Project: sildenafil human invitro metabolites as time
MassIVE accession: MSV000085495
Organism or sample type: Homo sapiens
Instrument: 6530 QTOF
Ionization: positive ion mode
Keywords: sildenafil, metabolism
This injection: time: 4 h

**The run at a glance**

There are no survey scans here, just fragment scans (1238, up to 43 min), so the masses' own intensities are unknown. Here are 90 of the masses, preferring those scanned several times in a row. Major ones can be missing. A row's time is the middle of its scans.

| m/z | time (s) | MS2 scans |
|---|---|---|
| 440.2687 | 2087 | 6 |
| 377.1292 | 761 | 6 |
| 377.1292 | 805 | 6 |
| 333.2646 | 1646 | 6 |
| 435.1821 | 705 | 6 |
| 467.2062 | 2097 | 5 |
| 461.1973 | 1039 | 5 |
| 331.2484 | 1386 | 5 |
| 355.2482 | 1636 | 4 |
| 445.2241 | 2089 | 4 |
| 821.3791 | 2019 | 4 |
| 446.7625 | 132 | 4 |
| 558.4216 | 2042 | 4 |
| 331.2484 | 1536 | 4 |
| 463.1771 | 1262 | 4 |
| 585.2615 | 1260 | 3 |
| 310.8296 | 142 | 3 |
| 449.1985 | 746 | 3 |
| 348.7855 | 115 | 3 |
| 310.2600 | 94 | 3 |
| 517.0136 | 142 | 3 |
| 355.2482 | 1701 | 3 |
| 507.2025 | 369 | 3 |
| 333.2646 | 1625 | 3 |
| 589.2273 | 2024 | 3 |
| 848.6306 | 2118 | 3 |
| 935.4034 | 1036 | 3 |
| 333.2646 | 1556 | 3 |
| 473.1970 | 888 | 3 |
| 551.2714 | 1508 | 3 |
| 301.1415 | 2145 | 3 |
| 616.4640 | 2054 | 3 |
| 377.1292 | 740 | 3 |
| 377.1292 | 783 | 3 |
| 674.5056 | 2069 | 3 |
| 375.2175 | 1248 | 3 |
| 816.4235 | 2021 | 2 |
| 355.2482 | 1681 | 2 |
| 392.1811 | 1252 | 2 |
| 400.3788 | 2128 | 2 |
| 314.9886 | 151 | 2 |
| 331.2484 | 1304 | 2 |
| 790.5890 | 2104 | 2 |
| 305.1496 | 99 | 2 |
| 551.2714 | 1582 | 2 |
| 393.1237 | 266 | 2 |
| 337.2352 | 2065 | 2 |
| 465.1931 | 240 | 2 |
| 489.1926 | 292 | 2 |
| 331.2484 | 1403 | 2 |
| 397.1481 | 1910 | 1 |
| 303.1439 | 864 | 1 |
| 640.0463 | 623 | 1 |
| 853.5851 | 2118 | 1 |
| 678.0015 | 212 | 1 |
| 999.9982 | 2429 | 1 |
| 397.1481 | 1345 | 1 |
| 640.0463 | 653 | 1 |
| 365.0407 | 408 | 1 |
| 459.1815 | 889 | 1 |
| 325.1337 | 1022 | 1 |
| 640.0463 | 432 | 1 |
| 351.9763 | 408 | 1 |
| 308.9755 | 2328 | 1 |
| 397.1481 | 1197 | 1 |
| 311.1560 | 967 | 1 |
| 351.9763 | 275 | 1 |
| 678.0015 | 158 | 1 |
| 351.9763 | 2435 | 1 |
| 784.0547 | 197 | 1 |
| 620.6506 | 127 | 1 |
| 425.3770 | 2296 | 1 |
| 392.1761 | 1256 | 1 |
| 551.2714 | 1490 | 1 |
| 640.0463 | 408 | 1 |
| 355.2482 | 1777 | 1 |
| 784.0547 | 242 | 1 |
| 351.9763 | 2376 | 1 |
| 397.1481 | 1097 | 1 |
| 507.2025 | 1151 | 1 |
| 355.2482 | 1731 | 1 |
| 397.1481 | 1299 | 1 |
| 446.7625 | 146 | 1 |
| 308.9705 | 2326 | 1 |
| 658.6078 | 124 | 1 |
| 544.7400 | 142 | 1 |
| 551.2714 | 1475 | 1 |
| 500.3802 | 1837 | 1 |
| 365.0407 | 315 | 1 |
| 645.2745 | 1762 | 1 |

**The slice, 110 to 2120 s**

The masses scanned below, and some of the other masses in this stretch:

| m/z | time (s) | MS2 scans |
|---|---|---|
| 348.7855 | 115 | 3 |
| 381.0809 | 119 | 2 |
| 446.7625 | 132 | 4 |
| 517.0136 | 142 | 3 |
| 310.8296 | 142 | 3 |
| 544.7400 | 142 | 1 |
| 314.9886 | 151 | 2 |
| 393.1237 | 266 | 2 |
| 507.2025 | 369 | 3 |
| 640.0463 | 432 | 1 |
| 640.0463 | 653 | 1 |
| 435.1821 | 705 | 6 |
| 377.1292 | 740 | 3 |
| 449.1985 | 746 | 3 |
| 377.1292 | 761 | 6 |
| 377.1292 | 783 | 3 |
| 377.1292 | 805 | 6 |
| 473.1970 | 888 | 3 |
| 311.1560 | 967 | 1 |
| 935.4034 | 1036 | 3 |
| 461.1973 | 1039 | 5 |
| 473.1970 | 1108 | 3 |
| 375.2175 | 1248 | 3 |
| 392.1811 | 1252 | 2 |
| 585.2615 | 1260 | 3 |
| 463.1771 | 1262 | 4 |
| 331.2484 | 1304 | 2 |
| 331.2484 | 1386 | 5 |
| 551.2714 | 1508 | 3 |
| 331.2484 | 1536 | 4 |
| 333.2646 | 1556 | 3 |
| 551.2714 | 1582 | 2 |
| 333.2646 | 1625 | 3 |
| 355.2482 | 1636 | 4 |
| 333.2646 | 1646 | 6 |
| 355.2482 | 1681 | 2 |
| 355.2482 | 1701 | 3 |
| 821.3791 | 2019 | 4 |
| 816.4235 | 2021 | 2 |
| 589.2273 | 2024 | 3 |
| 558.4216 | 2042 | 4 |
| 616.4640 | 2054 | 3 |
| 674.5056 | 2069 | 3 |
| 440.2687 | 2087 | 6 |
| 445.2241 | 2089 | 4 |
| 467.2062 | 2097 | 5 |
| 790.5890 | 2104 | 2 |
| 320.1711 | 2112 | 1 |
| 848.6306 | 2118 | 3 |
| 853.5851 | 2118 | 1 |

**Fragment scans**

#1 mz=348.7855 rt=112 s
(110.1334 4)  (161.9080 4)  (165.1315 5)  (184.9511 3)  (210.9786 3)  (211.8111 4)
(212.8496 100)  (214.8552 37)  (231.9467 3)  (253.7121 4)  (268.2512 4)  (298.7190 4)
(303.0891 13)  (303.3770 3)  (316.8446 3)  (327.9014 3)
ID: Likely inorganic or metal-containing ion. Estimated probability 0.65.

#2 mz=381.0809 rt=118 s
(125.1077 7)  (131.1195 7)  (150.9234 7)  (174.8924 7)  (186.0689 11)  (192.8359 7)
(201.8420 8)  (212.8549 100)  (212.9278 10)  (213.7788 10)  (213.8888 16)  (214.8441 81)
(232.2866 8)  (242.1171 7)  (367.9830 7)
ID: Likely inorganic or metal-containing ion. Estimated probability 0.65.

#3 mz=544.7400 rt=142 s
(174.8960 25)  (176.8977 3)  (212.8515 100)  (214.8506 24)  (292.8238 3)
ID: Likely inorganic or metal-containing ion. Estimated probability 0.80.

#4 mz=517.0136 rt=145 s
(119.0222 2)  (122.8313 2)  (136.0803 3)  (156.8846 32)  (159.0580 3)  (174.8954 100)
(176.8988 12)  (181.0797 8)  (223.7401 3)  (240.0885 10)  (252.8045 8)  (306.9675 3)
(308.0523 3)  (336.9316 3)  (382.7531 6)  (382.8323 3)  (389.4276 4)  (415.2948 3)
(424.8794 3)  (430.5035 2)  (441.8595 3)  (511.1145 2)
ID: Likely inorganic or metal-containing ion. Estimated probability 0.65.

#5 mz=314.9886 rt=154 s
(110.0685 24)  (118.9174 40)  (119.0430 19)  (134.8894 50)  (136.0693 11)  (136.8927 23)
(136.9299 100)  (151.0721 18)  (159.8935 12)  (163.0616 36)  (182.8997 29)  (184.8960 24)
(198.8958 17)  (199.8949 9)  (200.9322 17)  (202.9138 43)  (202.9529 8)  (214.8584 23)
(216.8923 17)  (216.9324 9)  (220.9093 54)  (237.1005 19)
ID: Likely inorganic or metal-containing ion. Estimated probability 0.65.

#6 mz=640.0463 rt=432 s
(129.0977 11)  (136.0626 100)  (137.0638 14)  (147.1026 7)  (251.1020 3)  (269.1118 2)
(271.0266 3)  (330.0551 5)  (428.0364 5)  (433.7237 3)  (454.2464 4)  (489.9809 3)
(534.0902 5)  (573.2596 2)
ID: [M+H]+ of C15H24N5O17P3; a weak lead is Nc1ncnc2c1ncn2C1OC(COP(=O)(O)OP(=O)(O)OCC(O)C(O)C(O)C=O)C(O)C1OP(=O)(O)O or something close to it. Estimated probability 0.52. Likely class: Purine nucleotides.
Possible structures for C15H24N5O17P3 [M+H]+ (probability): Nc1ncnc2c1ncn2C1OC(COP(=O)(O)OP(=O)(O)OCC(O)C(O)C(O)C=O)C(O)C1OP(=O)(O)O 0.13 | Nc1ncnc2c1ncn2C1OC(COP(=O)(O)OP(=O)(O)OCC2OC(O)C(O)C2O)C(O)C1OP(=O)(O)O 0.05 | ADP-ribose 2'-phosphate, Nc1ncnc2c1ncn2C1OC(COP(=O)(O)OP(=O)(O)OC2OC(CO)C(O)C2O)C(O)C1OP(=O)(O)O 0.03 | other 0.79
Annotated peaks: 147.1026 C7H15O3+

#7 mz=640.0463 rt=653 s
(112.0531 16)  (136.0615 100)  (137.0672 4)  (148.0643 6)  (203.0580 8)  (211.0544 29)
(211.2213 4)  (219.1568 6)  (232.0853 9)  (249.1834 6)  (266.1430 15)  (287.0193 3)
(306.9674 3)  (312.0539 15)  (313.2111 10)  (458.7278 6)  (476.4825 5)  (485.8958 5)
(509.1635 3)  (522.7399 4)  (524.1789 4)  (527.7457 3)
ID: Ion formula probably C15H25N5O17P3+. Estimated probability 0.64. Likely class: Purine nucleotides.
Possible structures for C15H24N5O17P3 [M+H]+ (probability): ADP-ribose 1''-phosphate, Nc1ncnc2c1ncn2C1OC(COP(=O)(O)OP(=O)(O)OCC2OC(OP(=O)(O)O)C(O)C2O)C(O)C1O 0.13 | ADP-ribose 2'-phosphate, Nc1ncnc2c1ncn2C1OC(COP(=O)(O)OP(=O)(O)OC2OC(CO)C(O)C2O)C(O)C1OP(=O)(O)O 0.08 | Nc1ncnc2c1ncn2C1OC(COP(=O)(O)OP(=O)(O)OCC2OC(O)C(O)C2O)C(O)C1OP(=O)(O)O 0.05 | Nc1ncnc2c1ncn2C1OC(COP(=O)(OCC(O)C(O)C(C=O)OP(=O)(O)O)OP(=O)(O)O)C(O)C1O 0.04 | Nc1ncnc2c1ncn2C1OC(COP(=O)(O)OP(=O)(O)OCC(O)C(O)C(O)C=O)C(O)C1OP(=O)(O)O 0.03 | other 0.67
Annotated peaks: 312.0539 C15H11N3O3P+ | 203.0580 C7H12N2O3P+ | 136.0615 C5H6N5+

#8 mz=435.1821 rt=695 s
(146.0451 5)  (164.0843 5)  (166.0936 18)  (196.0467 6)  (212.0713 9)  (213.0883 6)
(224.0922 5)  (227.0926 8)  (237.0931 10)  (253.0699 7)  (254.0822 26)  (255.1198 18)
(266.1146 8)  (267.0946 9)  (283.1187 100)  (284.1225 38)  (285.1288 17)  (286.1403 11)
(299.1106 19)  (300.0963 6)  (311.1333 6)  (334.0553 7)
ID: Ion formula probably C19H27N6O4S+. Estimated probability 0.57.
Possible structures for C19H26N6O4S [M+H]+ (probability): CCCc1nc(C)c2c(=O)[nH]c(-c3cc(S(=O)(=O)NCCN)ccc3OCC)nn12 0.19 | other 0.81
Annotated peaks: 311.1333 C17H19N4S+ loss of C2H8N2O4 | 267.0946 C16H15N2S+ loss of C3H12N4O4 | 254.0822 C10H14N4O2S+• | 213.0883 C10H9N6+ | 212.0713 C13H10NO2+ | 196.0467 C6H6N5O3+ | 146.0451 C5H8NO4+

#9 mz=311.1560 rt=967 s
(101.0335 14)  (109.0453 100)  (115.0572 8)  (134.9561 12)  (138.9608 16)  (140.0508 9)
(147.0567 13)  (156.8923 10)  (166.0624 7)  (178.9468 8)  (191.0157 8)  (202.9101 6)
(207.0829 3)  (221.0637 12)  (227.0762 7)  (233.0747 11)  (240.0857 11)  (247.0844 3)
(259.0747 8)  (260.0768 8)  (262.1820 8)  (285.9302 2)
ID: [M+H]+ of C19H19FN2O: N-desmethyl-citalopram, CNCCCC1(c2ccc(F)cc2)OCc2cc(C#N)ccc21. Estimated probability 1.00.
Possible structures for C19H19FN2O [M+H]+ (probability): N-desmethyl-citalopram, CNCCCC1(c2ccc(F)cc2)OCc2cc(C#N)ccc21 1.00 | other 0.00
Annotated peaks: 221.0637 C15H8FN+• | 140.0508 C7H7FNO+ loss of C12H13N | 109.0453 C7H6F+ fluorobenzyl

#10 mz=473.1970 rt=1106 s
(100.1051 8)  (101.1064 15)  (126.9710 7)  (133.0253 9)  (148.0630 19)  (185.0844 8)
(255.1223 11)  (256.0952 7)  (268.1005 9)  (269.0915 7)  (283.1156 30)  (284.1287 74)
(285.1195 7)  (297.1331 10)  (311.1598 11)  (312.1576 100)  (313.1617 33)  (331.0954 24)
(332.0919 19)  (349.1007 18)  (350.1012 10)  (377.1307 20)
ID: C22H29N6O4S+; most likely C22H28N6O4S as [M+H]+. No structure assigned. Estimated probability 0.74.
Possible structures for C22H28N6O4S [M+H]+ (probability): CCCc1nc(C)c2c(=O)[nH]c(-c3cc(S(=O)(=O)N4C=CN(C)CC4)ccc3OCC)nn12 (in silico) 0.13 | other 0.87
Annotated peaks: 377.1307 C20H19N5OS+• | 349.1007 C20H17N2O2S+ | 311.1598 C13H21N5O4+• | 297.1331 C8H21N6O4S+ loss of C14H8 | 284.1287 C17H18NO3+ loss of C5H11N5OS | 269.0915 C15H13N2O3+ | 268.1005 C13H18NO3S+ | 255.1223 C11H17N3O4+• | 148.0630 C8H8N2O+• | 101.1064 C5H13N2+

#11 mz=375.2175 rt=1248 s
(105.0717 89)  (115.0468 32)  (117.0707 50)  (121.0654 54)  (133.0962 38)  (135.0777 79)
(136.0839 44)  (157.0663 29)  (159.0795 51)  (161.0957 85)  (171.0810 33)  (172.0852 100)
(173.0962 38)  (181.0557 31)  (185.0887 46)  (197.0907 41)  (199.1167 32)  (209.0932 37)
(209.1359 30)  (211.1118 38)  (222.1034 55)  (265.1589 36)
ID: Ion formula C22H31O5+; adduct and structure open. Much of the strong signal is not assigned to this ion.

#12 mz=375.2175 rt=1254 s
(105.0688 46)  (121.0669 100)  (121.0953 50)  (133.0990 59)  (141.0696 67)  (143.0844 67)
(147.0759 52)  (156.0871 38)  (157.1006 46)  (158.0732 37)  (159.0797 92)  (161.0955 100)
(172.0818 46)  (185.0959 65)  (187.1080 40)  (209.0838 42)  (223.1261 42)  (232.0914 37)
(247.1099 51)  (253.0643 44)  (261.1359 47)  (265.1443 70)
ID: Ion formula probably C22H31O5+. Much of the strong signal is not assigned to this ion.

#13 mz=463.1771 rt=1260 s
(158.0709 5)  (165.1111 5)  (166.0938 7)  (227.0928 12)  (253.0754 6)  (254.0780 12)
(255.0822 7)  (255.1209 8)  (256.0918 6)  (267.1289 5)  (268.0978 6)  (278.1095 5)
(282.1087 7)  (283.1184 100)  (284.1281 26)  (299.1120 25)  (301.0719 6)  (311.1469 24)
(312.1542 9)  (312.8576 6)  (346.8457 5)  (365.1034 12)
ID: Ion formula probably C20H27N6O5S+. Estimated probability 0.57.
Possible structures for C20H26N6O5S [M+H]+ (probability): CCCc1nc(C)c2c(=O)[nH]c(-c3cc(S(=O)(=O)NCCNC=O)ccc3OCC)nn12 (in silico) 0.11 | other 0.89
Annotated peaks: 365.1034 C14H17N6O4S+ loss of C6H10O | 311.1469 C12H19N6O4+ loss of C8H8OS | 282.1087 C12H16N3O5+ loss of C8H11N3S | 254.0780 C10H12N3O5+ | 158.0709 C9H8N3+

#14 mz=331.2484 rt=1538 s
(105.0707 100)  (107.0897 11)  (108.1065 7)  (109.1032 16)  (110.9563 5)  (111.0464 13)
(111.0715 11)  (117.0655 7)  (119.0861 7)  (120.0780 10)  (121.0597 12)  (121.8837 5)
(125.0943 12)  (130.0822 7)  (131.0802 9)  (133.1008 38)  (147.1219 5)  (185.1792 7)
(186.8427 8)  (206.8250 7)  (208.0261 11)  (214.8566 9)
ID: Ion formula probably C18H35O5+. Estimated probability 0.50.
Annotated peaks: 133.1008 C10H13+ | 119.0861 C9H11+ | 105.0707 C8H9+

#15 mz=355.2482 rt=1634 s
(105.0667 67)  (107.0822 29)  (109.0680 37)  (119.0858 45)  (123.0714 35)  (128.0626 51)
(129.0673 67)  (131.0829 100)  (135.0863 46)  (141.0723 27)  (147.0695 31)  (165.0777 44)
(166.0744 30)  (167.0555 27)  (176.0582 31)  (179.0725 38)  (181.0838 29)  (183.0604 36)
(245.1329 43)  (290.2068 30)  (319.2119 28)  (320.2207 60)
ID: Ion formula probably C20H35O5+. Much of the strong signal is not assigned to this ion.

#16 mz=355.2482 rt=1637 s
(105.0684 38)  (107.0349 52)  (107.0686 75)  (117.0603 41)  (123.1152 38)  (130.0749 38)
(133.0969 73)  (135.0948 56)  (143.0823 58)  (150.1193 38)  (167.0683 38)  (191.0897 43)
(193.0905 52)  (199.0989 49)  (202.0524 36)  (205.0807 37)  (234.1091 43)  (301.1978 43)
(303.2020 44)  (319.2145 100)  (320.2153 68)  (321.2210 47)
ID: Ion formula probably C20H35O5+. A better scan would help confirm this. Much of the strong signal is not assigned to this ion.

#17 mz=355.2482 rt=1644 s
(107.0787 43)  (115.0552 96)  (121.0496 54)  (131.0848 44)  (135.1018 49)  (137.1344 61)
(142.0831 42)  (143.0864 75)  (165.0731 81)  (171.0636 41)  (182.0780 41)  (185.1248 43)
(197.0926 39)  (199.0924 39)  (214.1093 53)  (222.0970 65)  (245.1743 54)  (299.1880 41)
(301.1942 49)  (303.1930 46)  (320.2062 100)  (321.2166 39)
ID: Ion formula probably C20H35O5+. A better scan would help confirm this. Much of the strong signal is not assigned to this ion.

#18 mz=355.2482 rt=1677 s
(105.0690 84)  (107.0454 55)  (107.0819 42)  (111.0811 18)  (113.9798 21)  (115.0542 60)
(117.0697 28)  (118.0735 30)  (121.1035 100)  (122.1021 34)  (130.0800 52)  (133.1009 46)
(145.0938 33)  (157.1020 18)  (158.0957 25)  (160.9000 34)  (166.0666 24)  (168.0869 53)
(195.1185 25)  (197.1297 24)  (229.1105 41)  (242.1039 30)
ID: Ion formula probably C20H35O5+. Much of the strong signal is not assigned to this ion.

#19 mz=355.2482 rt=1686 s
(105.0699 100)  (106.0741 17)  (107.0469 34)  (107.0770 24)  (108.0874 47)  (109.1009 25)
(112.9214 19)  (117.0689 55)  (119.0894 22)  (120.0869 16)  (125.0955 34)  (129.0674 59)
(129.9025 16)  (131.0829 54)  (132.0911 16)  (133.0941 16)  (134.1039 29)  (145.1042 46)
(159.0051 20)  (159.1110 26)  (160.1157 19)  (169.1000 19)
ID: Ion formula probably C20H35O5+. Much of the strong signal is not assigned to this ion.

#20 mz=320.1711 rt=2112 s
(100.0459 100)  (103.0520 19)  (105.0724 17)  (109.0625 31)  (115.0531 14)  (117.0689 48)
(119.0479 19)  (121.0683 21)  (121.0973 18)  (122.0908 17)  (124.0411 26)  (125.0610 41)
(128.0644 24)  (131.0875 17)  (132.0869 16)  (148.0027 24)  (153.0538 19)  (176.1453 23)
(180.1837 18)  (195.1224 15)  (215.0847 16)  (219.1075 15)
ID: Ion formula probably C14H26NO7+. Much of the strong signal is not assigned to this ion.

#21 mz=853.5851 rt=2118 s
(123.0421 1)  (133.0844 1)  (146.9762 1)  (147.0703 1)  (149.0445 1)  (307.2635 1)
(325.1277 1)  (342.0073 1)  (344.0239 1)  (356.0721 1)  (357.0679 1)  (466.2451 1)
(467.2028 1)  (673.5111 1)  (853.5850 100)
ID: Ion formula probably C42H86NaO15+. This ion alone may not settle the call.

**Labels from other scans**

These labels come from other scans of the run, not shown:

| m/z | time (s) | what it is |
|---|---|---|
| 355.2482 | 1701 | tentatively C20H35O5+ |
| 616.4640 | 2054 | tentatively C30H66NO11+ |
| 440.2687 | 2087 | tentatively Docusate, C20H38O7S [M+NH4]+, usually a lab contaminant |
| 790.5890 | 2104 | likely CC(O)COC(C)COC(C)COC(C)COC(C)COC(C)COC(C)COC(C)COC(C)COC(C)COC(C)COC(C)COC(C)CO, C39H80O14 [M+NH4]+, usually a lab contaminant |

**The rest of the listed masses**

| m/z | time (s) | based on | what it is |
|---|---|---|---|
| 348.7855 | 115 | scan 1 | probably an inorganic or metal-containing ion |
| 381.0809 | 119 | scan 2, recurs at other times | probably an inorganic or metal-containing ion (perhaps background, or a peak's tail) |
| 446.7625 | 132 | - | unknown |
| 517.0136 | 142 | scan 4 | probably an inorganic or metal-containing ion |
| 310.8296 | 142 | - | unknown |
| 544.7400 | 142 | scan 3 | probably an inorganic or metal-containing ion |
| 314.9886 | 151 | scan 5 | probably an inorganic or metal-containing ion |
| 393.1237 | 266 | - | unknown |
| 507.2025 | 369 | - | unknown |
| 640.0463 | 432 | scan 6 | tentatively Nc1ncnc2c1ncn2C1OC(COP(=O)(O)OP(=O)(O)OCC(O)C(O)C(O)C=O)C(O)C1OP(=O)(O)O or an isomer, C15H24N5O17P3 [M+H]+ |
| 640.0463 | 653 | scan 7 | tentatively C15H25N5O17P3+ |
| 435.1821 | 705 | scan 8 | tentatively C19H27N6O4S+ |
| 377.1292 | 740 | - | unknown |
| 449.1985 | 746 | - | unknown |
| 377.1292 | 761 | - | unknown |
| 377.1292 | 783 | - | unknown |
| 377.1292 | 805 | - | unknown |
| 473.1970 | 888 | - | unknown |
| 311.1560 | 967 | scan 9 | N-desmethyl-citalopram, C19H19FN2O [M+H]+ |
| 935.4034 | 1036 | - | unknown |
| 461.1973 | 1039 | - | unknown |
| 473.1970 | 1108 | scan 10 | probably C22H28N6O4S [M+H]+ |
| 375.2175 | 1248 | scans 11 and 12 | probably C22H31O5+ (the spectrum may be mixed) |
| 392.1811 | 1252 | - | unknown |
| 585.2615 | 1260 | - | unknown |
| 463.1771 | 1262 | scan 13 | tentatively C20H27N6O5S+ |
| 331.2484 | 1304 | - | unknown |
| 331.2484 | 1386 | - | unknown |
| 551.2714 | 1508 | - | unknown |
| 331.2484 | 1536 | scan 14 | tentatively C18H35O5+ |
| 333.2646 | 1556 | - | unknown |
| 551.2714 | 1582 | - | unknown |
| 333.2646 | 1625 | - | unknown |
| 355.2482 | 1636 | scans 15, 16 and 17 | tentatively C20H35O5+ (the spectrum may be mixed) |
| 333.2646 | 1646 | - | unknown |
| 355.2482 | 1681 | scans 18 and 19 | tentatively C20H35O5+ (the spectrum may be mixed) |
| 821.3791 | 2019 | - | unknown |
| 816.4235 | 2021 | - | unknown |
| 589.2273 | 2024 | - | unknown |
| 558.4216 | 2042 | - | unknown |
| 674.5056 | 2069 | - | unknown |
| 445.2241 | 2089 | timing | probably [M+Na]+ of the molecule that gives 440.2687 (tentatively Docusate), usually a lab contaminant |
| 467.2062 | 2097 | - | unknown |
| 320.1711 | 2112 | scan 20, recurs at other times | tentatively C14H26NO7+ (the spectrum may be mixed) (perhaps background, or a peak's tail) |
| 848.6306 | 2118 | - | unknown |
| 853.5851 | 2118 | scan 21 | tentatively C42H86NaO15+ |

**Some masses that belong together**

- At 2087 s, 2 masses probably come from one molecule, tentatively Docusate (C20H38O7S), usually a lab contaminant: 440.2687 [M+NH4]+ and 445.2241 [M+Na]+.